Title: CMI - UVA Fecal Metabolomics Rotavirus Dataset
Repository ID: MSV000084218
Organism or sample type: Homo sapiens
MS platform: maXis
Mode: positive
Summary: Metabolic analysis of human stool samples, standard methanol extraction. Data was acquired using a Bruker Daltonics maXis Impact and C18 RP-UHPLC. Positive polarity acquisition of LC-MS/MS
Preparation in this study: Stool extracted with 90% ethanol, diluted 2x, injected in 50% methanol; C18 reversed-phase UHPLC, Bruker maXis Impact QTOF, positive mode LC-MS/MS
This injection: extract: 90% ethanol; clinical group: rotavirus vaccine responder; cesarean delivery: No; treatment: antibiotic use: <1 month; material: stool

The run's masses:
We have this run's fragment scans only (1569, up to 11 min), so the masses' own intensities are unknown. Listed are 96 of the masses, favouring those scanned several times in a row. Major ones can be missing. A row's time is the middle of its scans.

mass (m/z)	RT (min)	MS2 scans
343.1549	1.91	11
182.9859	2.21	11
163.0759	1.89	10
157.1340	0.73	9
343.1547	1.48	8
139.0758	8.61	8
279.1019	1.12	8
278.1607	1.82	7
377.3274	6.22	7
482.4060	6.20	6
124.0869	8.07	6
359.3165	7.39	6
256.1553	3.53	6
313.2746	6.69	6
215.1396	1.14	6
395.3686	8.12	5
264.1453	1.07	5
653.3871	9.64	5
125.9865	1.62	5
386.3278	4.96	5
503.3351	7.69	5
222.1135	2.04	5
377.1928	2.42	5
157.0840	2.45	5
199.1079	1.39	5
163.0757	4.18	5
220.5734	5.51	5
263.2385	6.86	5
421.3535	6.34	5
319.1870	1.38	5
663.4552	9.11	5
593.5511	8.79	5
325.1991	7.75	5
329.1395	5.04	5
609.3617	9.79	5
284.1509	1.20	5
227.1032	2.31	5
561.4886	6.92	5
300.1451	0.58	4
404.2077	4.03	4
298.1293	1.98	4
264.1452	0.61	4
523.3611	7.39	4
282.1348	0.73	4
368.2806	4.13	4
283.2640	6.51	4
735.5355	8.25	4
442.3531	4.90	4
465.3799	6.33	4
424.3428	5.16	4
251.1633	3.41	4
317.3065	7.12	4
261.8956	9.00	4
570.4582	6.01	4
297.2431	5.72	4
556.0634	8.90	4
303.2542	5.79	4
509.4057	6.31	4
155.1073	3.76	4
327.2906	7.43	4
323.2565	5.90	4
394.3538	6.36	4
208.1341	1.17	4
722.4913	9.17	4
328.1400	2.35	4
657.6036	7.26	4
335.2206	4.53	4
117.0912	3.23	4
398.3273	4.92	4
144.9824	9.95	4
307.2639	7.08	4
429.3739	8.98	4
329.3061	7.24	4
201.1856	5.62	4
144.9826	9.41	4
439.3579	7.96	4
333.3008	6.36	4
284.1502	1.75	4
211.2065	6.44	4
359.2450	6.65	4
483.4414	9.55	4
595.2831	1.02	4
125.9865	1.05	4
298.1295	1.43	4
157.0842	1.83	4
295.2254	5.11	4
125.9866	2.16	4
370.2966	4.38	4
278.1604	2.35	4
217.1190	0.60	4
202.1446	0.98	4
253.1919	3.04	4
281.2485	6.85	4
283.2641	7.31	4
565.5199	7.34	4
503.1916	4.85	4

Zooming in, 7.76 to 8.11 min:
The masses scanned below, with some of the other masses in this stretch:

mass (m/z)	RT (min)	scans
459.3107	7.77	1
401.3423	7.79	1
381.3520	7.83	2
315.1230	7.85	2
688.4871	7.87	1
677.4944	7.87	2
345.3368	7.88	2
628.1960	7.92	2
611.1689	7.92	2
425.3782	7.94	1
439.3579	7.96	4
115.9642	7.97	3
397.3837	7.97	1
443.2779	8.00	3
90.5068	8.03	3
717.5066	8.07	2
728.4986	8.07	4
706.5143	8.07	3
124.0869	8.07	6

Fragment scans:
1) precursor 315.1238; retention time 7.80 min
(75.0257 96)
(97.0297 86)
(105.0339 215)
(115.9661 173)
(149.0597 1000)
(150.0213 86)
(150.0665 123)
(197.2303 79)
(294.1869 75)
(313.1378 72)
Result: Likely Diethylene glycol dibenzoate, O=C(OCCOCCOC(=O)c1ccccc1)c1ccccc1 or a close isomer (C18H18O5, [M+H]+). Estimated probability 0.74.
Structure candidates for C18H18O5 [M+H]+, most likely first: Diethylene glycol dibenzoate, O=C(OCCOCCOC(=O)c1ccccc1)c1ccccc1 0.45; none of these 0.55
Peak formulas, by exact mass: 149.0597 = C9H9O2+; 105.0339 = C7H5O+

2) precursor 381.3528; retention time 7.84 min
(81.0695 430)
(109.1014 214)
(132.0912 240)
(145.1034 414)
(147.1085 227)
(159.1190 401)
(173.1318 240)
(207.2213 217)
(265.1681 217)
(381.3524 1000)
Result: Ion formula probably C28H45+. This scan alone may not settle the call. Much of the strong signal is not assigned to this ion.

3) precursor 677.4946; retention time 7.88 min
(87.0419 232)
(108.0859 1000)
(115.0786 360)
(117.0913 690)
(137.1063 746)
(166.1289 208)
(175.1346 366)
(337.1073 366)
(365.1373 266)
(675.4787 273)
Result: Fragments with one fitting formula: 117.0913 C6H13O2+.

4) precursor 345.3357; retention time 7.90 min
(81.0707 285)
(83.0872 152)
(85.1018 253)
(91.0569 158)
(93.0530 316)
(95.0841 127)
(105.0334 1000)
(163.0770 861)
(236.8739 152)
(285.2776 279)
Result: Ion formula probably C21H45O3+. This scan alone may not settle the call. Much of the strong signal is not assigned to this ion.

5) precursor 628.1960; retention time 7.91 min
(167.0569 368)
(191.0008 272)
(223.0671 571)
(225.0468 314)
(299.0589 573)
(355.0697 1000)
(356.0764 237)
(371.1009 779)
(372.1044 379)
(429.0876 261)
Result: Reads as siloxane background ion. Estimated probability 0.95.

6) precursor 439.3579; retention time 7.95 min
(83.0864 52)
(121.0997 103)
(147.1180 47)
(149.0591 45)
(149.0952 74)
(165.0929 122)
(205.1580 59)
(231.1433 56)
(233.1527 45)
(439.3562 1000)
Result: Ion formula probably C30H47O2+.

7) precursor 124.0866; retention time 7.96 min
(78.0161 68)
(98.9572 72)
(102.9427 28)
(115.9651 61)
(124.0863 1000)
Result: Reads as inorganic or metal-containing ion. This scan alone may not settle the call. Estimated probability 0.73.

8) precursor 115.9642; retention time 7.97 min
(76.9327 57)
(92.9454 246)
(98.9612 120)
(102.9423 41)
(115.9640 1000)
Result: Reads as inorganic or metal-containing ion. Estimated probability 0.65.

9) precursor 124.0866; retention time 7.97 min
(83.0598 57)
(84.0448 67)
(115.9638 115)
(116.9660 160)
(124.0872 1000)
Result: Ion formula probably C6H10N3+. This scan alone may not settle the call.

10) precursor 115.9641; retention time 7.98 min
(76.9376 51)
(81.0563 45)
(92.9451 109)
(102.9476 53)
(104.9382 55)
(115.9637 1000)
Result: Reads as inorganic or metal-containing ion. Estimated probability 0.65.

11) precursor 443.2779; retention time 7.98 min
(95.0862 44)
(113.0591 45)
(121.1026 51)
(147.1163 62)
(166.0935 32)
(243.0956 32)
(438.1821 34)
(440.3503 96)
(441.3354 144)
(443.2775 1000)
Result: Fragments with one fitting formula: 147.1163 C11H15+, 95.0862 C7H11+.

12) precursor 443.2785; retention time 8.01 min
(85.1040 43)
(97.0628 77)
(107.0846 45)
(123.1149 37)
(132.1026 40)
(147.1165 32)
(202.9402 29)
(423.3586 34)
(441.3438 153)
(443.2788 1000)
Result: Fragments with one fitting formula: 147.1165 C11H15+, 132.1026 C6H14NO2+.

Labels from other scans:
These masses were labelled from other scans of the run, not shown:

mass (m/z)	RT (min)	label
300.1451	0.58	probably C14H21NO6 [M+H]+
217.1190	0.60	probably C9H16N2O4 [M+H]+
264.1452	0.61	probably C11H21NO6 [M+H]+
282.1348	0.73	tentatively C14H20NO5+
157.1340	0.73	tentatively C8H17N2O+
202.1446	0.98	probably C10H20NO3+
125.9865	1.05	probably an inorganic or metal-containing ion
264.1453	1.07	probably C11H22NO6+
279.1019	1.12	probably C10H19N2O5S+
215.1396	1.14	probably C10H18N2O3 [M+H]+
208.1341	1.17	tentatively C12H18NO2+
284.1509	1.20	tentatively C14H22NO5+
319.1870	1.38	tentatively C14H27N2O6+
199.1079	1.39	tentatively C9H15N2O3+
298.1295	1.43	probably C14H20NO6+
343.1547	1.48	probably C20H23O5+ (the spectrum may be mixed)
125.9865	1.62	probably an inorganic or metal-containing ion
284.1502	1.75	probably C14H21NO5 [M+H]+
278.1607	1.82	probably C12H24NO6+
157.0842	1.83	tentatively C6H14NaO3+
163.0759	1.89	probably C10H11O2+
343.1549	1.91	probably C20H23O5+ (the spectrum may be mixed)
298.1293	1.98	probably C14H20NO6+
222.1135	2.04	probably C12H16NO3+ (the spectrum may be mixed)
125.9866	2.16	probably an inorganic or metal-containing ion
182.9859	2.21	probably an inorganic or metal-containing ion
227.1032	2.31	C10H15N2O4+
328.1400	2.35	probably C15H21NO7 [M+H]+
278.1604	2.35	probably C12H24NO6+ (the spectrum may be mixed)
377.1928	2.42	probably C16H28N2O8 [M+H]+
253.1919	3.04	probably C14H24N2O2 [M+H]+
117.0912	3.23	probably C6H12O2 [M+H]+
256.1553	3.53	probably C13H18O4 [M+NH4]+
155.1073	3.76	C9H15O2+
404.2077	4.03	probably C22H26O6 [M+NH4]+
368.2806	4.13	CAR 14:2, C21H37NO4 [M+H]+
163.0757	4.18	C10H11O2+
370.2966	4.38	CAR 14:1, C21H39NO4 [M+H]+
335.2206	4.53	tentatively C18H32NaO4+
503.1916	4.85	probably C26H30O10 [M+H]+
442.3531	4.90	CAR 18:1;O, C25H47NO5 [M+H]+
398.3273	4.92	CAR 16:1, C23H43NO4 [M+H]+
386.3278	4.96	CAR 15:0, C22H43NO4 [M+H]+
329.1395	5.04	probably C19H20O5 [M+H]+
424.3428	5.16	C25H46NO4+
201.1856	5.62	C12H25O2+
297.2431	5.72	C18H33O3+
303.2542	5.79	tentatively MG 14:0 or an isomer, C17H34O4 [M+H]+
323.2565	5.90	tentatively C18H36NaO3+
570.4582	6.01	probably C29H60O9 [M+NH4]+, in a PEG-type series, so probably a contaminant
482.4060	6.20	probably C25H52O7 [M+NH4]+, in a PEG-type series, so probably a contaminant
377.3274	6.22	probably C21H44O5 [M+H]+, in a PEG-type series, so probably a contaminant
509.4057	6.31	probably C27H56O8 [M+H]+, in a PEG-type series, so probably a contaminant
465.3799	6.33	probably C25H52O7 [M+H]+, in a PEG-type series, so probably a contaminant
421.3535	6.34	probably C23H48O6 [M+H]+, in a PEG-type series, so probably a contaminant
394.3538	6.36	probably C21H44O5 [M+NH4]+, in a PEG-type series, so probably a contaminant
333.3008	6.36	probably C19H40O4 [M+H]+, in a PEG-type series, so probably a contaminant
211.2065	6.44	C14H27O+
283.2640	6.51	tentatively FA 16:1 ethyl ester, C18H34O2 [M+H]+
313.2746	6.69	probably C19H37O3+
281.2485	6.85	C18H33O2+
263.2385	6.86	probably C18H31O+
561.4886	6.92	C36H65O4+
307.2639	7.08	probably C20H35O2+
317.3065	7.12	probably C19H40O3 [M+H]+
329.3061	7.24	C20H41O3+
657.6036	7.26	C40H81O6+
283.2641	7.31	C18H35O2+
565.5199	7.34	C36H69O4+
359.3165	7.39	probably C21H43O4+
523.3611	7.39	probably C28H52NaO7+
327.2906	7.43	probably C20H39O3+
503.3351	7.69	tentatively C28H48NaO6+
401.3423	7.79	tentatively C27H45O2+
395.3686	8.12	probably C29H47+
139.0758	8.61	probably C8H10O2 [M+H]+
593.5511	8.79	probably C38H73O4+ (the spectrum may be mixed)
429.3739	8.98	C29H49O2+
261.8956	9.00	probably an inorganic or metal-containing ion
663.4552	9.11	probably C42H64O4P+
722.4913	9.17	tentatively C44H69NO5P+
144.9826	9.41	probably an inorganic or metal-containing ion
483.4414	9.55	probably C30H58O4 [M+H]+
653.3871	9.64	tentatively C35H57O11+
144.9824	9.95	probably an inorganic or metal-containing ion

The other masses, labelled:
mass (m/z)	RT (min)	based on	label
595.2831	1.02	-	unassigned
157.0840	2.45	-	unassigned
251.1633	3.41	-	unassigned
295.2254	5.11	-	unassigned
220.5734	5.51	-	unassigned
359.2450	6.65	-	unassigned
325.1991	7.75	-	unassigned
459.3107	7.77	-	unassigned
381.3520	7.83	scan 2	tentatively C28H45+ (the spectrum may be mixed)
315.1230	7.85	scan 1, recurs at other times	likely Diethylene glycol dibenzoate or an isomer, C18H18O5 [M+H]+, usually a lab contaminant (perhaps background, or a peak's tail)
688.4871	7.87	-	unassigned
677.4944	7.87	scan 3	unassigned
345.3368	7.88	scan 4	tentatively C21H45O3+ (the spectrum may be mixed)
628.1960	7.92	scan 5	probably a siloxane background ion
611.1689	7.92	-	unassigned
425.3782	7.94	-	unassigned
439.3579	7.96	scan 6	tentatively C30H47O2+
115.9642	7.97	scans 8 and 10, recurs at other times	probably an inorganic or metal-containing ion (perhaps background, or a peak's tail)
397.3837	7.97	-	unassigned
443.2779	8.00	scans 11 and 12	unassigned
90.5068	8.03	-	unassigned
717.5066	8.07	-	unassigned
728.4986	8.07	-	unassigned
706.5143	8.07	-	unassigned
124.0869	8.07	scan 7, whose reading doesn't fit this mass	unassigned
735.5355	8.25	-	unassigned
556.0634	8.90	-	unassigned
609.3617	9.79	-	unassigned